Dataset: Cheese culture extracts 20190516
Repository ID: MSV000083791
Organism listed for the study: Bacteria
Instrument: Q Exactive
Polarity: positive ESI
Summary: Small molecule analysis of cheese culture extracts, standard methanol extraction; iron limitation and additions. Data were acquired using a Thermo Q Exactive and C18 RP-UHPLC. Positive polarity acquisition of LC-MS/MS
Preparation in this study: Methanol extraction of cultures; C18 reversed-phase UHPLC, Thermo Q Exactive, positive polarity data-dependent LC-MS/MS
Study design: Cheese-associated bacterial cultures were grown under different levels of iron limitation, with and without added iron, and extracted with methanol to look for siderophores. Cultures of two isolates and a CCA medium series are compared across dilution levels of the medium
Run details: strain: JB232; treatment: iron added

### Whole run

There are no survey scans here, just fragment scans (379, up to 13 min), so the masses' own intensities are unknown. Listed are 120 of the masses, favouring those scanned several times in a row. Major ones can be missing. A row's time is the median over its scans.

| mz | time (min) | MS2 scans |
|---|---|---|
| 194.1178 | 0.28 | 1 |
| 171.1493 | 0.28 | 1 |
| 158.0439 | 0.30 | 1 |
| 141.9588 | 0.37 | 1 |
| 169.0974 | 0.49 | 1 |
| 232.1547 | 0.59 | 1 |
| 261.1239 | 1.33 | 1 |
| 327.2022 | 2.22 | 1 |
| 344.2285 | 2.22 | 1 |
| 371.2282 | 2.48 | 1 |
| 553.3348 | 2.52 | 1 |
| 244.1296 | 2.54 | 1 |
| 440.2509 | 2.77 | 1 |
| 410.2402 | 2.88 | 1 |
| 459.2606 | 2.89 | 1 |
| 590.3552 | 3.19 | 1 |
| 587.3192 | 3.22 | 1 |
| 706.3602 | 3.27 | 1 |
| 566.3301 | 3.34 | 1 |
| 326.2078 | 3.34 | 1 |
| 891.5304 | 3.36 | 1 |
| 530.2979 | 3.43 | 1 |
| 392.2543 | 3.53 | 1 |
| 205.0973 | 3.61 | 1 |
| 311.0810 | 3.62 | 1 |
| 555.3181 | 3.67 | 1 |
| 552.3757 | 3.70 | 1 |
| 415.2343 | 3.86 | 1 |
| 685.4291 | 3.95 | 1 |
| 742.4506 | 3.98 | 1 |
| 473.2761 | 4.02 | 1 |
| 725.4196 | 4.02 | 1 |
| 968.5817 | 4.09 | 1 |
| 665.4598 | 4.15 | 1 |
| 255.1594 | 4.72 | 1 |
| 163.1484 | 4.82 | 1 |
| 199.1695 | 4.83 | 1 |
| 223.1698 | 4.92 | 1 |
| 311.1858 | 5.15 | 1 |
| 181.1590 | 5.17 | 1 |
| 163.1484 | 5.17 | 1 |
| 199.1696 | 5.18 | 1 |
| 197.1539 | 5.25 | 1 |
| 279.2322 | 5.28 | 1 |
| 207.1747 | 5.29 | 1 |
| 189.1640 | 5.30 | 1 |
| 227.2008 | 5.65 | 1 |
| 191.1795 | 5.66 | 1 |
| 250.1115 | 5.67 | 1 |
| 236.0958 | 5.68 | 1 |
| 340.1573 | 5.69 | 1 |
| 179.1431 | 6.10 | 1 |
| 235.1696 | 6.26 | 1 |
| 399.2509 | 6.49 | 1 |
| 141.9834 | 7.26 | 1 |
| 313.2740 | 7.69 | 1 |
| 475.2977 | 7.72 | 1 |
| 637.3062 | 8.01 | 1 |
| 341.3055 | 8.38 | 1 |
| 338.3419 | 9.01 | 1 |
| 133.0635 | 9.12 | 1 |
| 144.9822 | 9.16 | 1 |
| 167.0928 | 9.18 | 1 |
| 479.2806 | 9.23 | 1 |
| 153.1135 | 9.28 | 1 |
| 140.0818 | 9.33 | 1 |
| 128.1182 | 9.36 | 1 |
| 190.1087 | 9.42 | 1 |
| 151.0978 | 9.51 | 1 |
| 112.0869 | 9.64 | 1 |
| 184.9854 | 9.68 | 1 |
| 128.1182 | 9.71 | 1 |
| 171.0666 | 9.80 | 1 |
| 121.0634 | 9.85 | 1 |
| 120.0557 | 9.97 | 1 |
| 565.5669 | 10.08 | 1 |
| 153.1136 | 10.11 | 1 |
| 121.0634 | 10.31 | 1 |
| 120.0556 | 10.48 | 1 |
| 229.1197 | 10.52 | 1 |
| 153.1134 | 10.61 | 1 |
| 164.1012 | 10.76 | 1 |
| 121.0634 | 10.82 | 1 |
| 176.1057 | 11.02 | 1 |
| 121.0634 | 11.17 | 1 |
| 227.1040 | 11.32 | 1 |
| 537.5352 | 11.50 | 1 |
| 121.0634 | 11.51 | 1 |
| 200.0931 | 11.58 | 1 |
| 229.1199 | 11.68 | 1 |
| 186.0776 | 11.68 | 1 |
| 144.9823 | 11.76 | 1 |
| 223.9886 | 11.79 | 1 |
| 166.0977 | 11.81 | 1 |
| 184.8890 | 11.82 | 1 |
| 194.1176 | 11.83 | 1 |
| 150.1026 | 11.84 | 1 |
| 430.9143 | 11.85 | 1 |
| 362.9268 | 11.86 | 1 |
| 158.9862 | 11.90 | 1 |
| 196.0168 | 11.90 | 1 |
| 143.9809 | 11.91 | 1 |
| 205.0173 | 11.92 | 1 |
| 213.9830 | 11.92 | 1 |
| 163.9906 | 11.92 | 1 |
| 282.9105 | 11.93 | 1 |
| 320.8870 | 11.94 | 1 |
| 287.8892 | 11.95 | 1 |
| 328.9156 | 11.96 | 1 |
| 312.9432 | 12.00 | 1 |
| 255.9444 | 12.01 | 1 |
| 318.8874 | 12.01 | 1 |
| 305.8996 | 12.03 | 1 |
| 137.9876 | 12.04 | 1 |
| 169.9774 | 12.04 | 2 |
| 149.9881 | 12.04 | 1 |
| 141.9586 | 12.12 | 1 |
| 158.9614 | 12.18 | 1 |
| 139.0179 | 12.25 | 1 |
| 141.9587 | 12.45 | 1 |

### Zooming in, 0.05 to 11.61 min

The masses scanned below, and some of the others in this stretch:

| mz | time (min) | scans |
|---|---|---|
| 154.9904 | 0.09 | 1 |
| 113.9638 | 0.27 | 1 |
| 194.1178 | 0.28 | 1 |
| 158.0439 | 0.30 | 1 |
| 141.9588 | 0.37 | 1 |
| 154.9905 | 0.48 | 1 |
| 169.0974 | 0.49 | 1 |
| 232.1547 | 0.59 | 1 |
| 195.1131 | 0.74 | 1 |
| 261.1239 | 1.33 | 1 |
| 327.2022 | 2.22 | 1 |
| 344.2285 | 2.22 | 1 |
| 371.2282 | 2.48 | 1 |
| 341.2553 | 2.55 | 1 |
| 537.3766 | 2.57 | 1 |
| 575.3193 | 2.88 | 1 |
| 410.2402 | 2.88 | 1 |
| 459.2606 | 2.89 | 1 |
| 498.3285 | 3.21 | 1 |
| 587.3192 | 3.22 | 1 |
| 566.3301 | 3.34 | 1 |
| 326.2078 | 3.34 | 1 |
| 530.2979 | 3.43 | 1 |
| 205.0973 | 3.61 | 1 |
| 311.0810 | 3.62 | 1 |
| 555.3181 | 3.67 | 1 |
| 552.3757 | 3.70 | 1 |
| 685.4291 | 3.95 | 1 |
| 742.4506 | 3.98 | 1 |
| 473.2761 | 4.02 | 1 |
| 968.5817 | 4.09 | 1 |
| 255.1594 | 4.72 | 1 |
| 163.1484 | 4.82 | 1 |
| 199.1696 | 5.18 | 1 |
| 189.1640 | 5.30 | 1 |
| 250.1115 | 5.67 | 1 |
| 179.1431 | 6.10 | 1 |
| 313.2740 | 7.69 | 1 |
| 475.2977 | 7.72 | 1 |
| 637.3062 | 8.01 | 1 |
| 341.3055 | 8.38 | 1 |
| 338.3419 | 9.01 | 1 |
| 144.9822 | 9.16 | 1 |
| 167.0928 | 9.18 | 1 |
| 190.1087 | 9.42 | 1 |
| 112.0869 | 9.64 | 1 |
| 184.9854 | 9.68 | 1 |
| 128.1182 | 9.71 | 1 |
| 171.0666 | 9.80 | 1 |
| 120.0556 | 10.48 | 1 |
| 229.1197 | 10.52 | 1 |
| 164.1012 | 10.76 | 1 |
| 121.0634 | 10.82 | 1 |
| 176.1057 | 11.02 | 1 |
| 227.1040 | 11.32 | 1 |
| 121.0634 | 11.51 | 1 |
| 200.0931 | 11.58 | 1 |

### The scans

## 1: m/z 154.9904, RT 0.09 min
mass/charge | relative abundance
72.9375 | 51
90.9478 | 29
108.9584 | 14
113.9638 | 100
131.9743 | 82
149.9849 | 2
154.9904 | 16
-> Likely inorganic or metal-containing ion. Confidence 0.80.

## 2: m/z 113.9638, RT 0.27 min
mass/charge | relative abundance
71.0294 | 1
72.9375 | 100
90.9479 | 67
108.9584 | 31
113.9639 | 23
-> Probably not a sample metabolite as such: iron adduct ion, FeC2H4NO+. Confidence 0.97.

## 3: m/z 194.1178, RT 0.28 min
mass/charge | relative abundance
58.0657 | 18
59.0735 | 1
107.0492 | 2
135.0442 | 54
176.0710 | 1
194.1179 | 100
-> C11H16NO2+; most likely C11H16NO2 as [M]+. No structure assigned. Confidence 0.88.
Assigned peaks:
  58.0657 = C3H8N+
  107.0492 = C7H7O+ (loss of C4H9NO)
  135.0442 = C8H7O2+ (loss of C3H9N)
  194.1179 = C11H16NO2+ precursor
Chance of each structure for C11H16NO2 [M]+:
  56% (4-carboxyphenyl)methyl-trimethylazanium, C[N+](C)(C)Cc1ccc(C(=O)O)cc1
  6% (3-carboxyphenyl)methyl-trimethylazanium, C[N+](C)(C)Cc1cccc(C(=O)O)c1
  38% not listed

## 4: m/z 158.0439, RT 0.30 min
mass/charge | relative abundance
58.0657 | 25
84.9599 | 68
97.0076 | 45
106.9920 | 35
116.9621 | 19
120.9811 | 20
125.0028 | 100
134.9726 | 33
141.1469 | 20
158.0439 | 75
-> Best ion formula, uncertain: C5H5N5Na+. Another ion of the same compound would help confirm this. Much of the strong signal is not assigned to this ion.

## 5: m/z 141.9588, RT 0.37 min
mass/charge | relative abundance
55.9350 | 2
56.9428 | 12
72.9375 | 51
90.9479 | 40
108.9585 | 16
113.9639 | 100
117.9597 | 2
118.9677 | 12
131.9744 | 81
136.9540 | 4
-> Likely inorganic or metal-containing ion. Confidence 0.80.

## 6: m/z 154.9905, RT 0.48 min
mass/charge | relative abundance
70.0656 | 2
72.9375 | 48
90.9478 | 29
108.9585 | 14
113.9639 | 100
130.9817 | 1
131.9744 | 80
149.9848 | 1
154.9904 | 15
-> Likely inorganic or metal-containing ion. Confidence 0.80.

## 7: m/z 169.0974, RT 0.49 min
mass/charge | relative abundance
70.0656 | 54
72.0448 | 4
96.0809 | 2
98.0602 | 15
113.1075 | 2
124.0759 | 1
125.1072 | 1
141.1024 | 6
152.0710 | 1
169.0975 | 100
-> [M+H]+ of C8H12N2O2, probably Cyclo(-Ala-Pro), CC1N=C(O)C2CCCN2C1=O. Confidence 0.71. Likely class: Carboxylic acids and derivatives.
Assigned peaks:
  70.0656 = C4H8N+ pyrrolinium (proline/pyrrolidine immonium)
  72.0448 = C3H6NO+ (loss of C5H7NO)
  98.0602 = C5H8NO+ (loss of C3H5NO)
  141.1024 = C7H13N2O+ (loss of CO)
  169.0975 = C8H13N2O2+ precursor
Chance of each structure for C8H12N2O2 [M+H]+:
  71% Cyclo(-Ala-Pro), CC1N=C(O)C2CCCN2C1=O
  29% not listed

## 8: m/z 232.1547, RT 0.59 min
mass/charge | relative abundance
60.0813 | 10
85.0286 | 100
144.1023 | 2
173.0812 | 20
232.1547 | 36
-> Composition C11H22NO4+; not identified further. Confidence 1.00. Likely class: Fatty Acyls.
Assigned peaks:
  60.0813 = C3H10N+
  85.0286 = C4H5O2+
  173.0812 = C8H13O4+ (loss of C3H9N)
  232.1547 = C11H22NO4+ precursor

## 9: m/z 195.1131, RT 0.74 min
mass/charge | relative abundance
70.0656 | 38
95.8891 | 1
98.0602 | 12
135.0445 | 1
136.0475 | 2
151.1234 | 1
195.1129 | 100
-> [M+H]+ of C10H14N2O2; a weak lead is O=C1C2CCCN2C(=O)C2CCCN12 or something close to it. Confidence 0.68.
Assigned peaks:
  70.0656 = C4H8N+
  98.0602 = C5H8NO+ (loss of C5H7NO)
  195.1129 = C10H15N2O2+ precursor

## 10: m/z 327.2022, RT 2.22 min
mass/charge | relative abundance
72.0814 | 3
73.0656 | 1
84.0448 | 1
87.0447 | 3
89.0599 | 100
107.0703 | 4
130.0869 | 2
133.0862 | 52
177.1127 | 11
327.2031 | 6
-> heptaethylene glycol, OCCOCCOCCOCCOCCOCCOCCO; C14H30O8, [M+H]+. No standard was run. Confidence 0.98. Likely class: Organooxygen compounds.
Assigned peaks:
  89.0599 = C4H9O2+
  107.0703 = C4H11O3+
  133.0862 = C6H13O3+
  177.1127 = C8H17O4+
  327.2031 = C14H31O8+ precursor
Chance of each structure for C14H30O8 [M+H]+:
  98% heptaethylene glycol, OCCOCCOCCOCCOCCOCCOCCO
  2% not listed

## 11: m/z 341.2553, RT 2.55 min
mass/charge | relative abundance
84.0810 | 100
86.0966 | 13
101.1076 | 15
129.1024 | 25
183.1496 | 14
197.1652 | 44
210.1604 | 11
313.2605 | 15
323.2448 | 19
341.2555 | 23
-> Composition C17H33N4O3+; not identified further. Confidence 0.99. Likely class: Carboxylic acids and derivatives.
Assigned peaks:
  84.0810 = C5H10N+
  86.0966 = C5H12N+
  101.1076 = C5H13N2+
  129.1024 = C6H13N2O+
  183.1496 = C10H19N2O+
  197.1652 = C11H21N2O+
  210.1604 = C11H20N3O+
  313.2605 = C16H33N4O2+ (loss of CO)
  323.2448 = C17H31N4O2+ (loss of H2O)
  341.2555 = C17H33N4O3+ precursor

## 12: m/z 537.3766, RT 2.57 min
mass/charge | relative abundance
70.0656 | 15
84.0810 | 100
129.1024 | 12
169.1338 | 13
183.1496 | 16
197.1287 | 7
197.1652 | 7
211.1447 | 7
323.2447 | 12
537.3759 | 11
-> C27H49N6O5+; most likely C27H48N6O5 as [M+H]+. No structure assigned. Confidence 0.99. Likely class: Carboxylic acids and derivatives.
Assigned peaks:
  70.0656 = C4H8N+
  84.0810 = C5H10N+
  129.1024 = C6H13N2O+
  169.1338 = C9H17N2O+
  183.1496 = C10H19N2O+
  197.1287 = C10H17N2O2+
  197.1652 = C11H21N2O+
  211.1447 = C11H19N2O2+
  323.2447 = C17H31N4O2+
  537.3759 = C27H49N6O5+ precursor

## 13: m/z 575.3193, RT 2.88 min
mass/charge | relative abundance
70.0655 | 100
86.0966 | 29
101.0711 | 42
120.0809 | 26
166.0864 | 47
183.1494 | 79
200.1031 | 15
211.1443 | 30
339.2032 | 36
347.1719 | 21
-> C28H43N6O7+; most likely C28H42N6O7 as [M+H]+. No structure assigned. Confidence 0.99. Likely class: Polypeptides.
Assigned peaks:
  70.0655 = C4H8N+
  86.0966 = C5H12N+
  101.0711 = C4H9N2O+
  120.0809 = C8H10N+
  166.0864 = C9H12NO2+
  183.1494 = C10H19N2O+
  200.1031 = C8H14N3O3+
  211.1443 = C11H19N2O2+
  339.2032 = C16H27N4O4+
  347.1719 = C17H23N4O4+
Chance of each structure for C28H42N6O7 [M+H]+:
  19% CCC(C)C(NC(=O)C1CCCN1)C(=O)NC(CCC(N)=O)C(=O)NC(C)C(=O)NC(Cc1ccccc1)C(=O)O (in silico)
  81% not listed

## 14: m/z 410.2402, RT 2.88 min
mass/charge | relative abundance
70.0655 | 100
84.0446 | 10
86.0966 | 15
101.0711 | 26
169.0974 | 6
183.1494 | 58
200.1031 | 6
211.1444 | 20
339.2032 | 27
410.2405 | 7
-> C19H32N5O5+; most likely C19H31N5O5 as [M+H]+. No structure assigned. Confidence 0.95. Likely class: Carboxylic acids and derivatives.
Assigned peaks:
  70.0655 = C4H8N+
  84.0446 = C4H6NO+
  86.0966 = C5H12N+
  101.0711 = C4H9N2O+
  169.0974 = C8H13N2O2+
  183.1494 = C10H19N2O+
  200.1031 = C8H14N3O3+
  211.1444 = C11H19N2O2+
  339.2032 = C16H27N4O4+ (loss of C3H5NO)
  410.2405 = C19H32N5O5+ precursor
Chance of each structure for C19H31N5O5 [M+H]+:
  14% CC(C)CC1NC(=O)C2CCCN2C(=O)C(C)NC(=O)C(CCC(N)=O)NC1=O (in silico)
  86% not listed

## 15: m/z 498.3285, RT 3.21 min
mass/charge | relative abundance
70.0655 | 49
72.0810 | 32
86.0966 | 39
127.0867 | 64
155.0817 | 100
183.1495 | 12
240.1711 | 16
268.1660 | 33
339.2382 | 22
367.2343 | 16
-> C24H44N5O6+; most likely C24H43N5O6 as [M+H]+. No structure assigned. Confidence 0.98. Likely class: Polypeptides.
Assigned peaks:
  70.0655 = C4H8N+
  72.0810 = C4H10N+
  86.0966 = C5H12N+
  127.0867 = C6H11N2O+
  155.0817 = C7H11N2O2+
  183.1495 = C10H19N2O+
  240.1711 = C12H22N3O2+
  268.1660 = C13H22N3O3+
  339.2382 = C17H31N4O3+
  367.2343 = C18H31N4O4+

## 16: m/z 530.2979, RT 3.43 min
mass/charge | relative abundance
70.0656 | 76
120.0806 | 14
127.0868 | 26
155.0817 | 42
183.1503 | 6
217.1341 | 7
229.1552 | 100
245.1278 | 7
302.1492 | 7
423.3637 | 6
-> C27H40N5O6+; most likely C27H39N5O6 as [M+H]+. No structure assigned. Confidence 0.97. Likely class: Polypeptides.
Assigned peaks:
  70.0656 = C4H8N+
  120.0806 = C8H10N+
  127.0868 = C6H11N2O+
  155.0817 = C7H11N2O2+
  183.1503 = C10H19N2O+
  217.1341 = C13H17N2O+
  229.1552 = C11H21N2O3+
  302.1492 = C16H20N3O3+
Chance of each structure for C27H39N5O6 [M+H]+:
  49% CCC(C)C(NC(=O)C1CCCN1C(=O)C(Cc1ccccc1)NC(=O)C1CCCN1C(=O)CN)C(=O)O
  21% CC(C)CC(NC(=O)C1CCCN1C(=O)C(Cc1ccccc1)NC(=O)C1CCCN1C(=O)CN)C(=O)O
  30% not listed

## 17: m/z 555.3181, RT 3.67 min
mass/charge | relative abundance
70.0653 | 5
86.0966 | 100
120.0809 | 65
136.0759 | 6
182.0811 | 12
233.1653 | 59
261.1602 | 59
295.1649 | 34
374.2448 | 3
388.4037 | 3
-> C30H43N4O6+; most likely C30H42N4O6 as [M+H]+. No structure assigned. Confidence 0.98. Likely class: Polypeptides.
Assigned peaks:
  70.0653 = C4H8N+
  86.0966 = C5H12N+
  120.0809 = C8H10N+
  136.0759 = C8H10NO+
  182.0811 = C9H12NO3+
  233.1653 = C14H21N2O+
  261.1602 = C15H21N2O2+
  295.1649 = C15H23N2O4+
Chance of each structure for C30H42N4O6 [M+H]+:
  7% CC(C)CC(NC(=O)C(N)Cc1ccccc1)C(=O)NC(CC(C)C)C(=O)NC(Cc1ccc(O)cc1)C(=O)O (in silico)
  4% CCC(C)C(NC(=O)C(N)Cc1ccccc1)C(=O)NC(CC(C)C)C(=O)NC(Cc1ccc(O)cc1)C(=O)O (in silico)
  89% not listed

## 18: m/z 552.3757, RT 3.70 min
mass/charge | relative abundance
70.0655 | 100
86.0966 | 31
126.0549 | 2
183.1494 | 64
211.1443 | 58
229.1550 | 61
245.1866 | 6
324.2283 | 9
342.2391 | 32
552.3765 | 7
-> C28H50N5O6+; most likely C28H49N5O6 as [M+H]+. No structure assigned. Confidence 0.99. Likely class: Carboxylic acids and derivatives.
Assigned peaks:
  70.0655 = C4H8N+
  86.0966 = C5H12N+
  183.1494 = C10H19N2O+
  211.1443 = C11H19N2O2+
  229.1550 = C11H21N2O3+
  245.1866 = C12H25N2O3+
  324.2283 = C17H30N3O3+
  342.2391 = C17H32N3O4+
  552.3765 = C28H50N5O6+ precursor
Chance of each structure for C28H49N5O6 [M+H]+:
  22% CC(C)CC(N)C(=O)N1CCCC1C(=O)NC(CC(C)C)C(=O)N1CCCC1C(=O)NC(CC(C)C)C(=O)O
  14% CCC(C)C(N)C(=O)N1CCCC1C(=O)NC(C(=O)N1CCCC1C(=O)NC(C(=O)O)C(C)CC)C(C)CC (in silico)
  64% not listed

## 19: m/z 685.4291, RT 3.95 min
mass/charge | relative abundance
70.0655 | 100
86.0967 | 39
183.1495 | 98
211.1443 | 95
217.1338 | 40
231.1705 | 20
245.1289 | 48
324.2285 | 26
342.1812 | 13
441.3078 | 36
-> C36H57N6O7+; most likely C36H56N6O7 as [M+H]+. No structure assigned. Confidence 1.00. Likely class: Polypeptides.
Assigned peaks:
  70.0655 = C4H8N+
  86.0967 = C5H12N+
  183.1495 = C10H19N2O+
  211.1443 = C11H19N2O2+
  217.1338 = C13H17N2O+
  231.1705 = C11H23N2O3+
  245.1289 = C14H17N2O2+
  324.2285 = C17H30N3O3+
  342.1812 = C19H24N3O3+
  441.3078 = C22H41N4O5+

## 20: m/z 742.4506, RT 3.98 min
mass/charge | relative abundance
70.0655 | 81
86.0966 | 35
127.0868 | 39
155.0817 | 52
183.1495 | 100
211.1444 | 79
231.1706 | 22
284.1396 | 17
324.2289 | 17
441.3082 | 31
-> C38H60N7O8+; most likely C38H59N7O8 as [M+H]+. No structure assigned. Confidence 0.99. Likely class: Polypeptides.
Assigned peaks:
  70.0655 = C4H8N+
  86.0966 = C5H12N+
  127.0868 = C6H11N2O+
  155.0817 = C7H11N2O2+
  183.1495 = C10H19N2O+
  211.1444 = C11H19N2O2+
  231.1706 = C11H23N2O3+
  284.1396 = C16H18N3O2+
  324.2289 = C17H30N3O3+
  441.3082 = C22H41N4O5+
Chance of each structure for C38H59N7O8 [M+H]+:
  48% CCC(C)C(NC(=O)C(NC(=O)C1CCCN1C(=O)C(Cc1ccccc1)NC(=O)C1CCCN1C(=O)CN)C(C)CC)C(=O)NC(C(=O)O)C(C)C
  12% CCC(C)C(NC(=O)C1CCCN1C(=O)C(Cc1ccccc1)NC(=O)C1CCCN1C(=O)CN)C(=O)NC(CC(C)C)C(=O)NC(C(=O)O)C(C)C
  40% not listed

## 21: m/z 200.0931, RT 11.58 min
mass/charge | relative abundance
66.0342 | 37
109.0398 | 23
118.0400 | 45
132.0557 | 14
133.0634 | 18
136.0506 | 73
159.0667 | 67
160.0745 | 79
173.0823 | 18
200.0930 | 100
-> Composition C10H10N5+; not identified further. Confidence 0.93.
Assigned peaks:
  66.0342 = C4H4N+
  118.0400 = C6H4N3+ (loss of C4H6N2)
  132.0557 = C7H6N3+ (loss of C3H4N2)
  133.0634 = C7H7N3+•
  159.0667 = C8H7N4+ (loss of C2H3N)
  160.0745 = C8H8N4+•
  173.0823 = C9H9N4+ (loss of HCN)
  200.0930 = C10H10N5+ precursor

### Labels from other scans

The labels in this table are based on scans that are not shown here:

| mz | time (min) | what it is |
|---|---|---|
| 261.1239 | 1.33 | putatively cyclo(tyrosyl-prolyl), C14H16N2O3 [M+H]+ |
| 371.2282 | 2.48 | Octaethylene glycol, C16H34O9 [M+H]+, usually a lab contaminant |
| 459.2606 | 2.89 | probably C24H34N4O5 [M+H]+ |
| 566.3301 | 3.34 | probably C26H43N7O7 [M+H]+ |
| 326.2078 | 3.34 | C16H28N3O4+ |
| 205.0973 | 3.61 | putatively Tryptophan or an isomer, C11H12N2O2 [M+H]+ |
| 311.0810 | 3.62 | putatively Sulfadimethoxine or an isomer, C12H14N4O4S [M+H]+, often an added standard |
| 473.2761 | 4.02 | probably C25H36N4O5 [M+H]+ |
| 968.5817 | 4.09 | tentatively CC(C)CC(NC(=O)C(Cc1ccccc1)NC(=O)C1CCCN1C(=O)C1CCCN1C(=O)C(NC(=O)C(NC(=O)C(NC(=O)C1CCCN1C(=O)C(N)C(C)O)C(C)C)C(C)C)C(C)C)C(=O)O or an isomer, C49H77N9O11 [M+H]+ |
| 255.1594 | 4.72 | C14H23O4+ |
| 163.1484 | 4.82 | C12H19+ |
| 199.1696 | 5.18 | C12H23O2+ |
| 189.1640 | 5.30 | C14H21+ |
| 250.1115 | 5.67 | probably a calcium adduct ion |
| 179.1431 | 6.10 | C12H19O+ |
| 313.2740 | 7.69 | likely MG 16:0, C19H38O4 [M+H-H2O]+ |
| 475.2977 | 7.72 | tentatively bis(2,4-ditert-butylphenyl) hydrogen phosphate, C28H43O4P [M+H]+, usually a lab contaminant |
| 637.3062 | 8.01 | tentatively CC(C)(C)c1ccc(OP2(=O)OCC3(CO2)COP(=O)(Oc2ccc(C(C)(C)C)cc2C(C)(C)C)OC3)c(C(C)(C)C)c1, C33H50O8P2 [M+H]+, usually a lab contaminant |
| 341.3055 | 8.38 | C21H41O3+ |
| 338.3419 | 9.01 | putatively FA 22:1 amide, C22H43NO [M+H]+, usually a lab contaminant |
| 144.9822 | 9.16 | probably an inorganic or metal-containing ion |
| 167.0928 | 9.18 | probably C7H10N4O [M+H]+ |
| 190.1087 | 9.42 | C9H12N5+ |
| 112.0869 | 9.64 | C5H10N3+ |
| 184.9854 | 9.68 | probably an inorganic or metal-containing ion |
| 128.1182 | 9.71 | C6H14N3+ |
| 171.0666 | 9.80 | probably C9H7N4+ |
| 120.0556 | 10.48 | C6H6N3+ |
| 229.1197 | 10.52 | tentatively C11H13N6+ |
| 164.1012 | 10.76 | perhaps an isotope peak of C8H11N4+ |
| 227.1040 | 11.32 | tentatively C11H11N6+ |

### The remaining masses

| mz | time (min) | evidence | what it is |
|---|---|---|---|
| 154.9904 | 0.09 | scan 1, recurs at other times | probably an inorganic or metal-containing ion (perhaps background, or a peak's tail) |
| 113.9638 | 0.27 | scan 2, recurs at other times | probably an iron adduct ion (perhaps background, or a peak's tail) |
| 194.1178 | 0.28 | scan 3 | probably C11H16NO2 [M]+ |
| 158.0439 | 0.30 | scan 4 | tentatively C5H5N5Na+ (the spectrum may be mixed) |
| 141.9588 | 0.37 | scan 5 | probably an inorganic or metal-containing ion |
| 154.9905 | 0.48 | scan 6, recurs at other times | probably an inorganic or metal-containing ion (perhaps background, or a peak's tail) |
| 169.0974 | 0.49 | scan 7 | likely Cyclo(-Ala-Pro), C8H12N2O2 [M+H]+ |
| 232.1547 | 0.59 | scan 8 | C11H22NO4+ |
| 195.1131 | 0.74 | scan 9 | tentatively O=C1C2CCCN2C(=O)C2CCCN12 or an isomer, C10H14N2O2 [M+H]+ |
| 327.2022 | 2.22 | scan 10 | heptaethylene glycol, C14H30O8 [M+H]+, usually a lab contaminant |
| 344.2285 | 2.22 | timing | probably [M+NH4]+ of the molecule that gives 327.2022 (heptaethylene glycol), usually a lab contaminant |
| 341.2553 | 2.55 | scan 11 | C17H33N4O3+ |
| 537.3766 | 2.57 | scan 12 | probably C27H48N6O5 [M+H]+ |
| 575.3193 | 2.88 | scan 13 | probably C28H42N6O7 [M+H]+ |
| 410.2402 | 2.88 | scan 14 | probably C19H31N5O5 [M+H]+ |
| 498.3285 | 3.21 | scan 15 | probably C24H43N5O6 [M+H]+ |
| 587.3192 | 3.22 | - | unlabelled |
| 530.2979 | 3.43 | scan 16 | probably C27H39N5O6 [M+H]+ |
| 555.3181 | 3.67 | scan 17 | probably C30H42N4O6 [M+H]+ |
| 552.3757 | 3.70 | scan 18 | probably C28H49N5O6 [M+H]+ |
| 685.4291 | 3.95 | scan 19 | probably C36H56N6O7 [M+H]+ |
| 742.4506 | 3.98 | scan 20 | probably C38H59N7O8 [M+H]+ |
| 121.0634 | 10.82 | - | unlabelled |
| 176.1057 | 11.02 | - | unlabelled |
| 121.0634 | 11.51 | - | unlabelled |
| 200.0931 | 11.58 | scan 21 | C10H10N5+ |

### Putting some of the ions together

- At 2.22 min, 2 masses probably come from one molecule, heptaethylene glycol (C14H30O8), usually a lab contaminant: 327.2022 [M+H]+ and 344.2285 [M+NH4]+.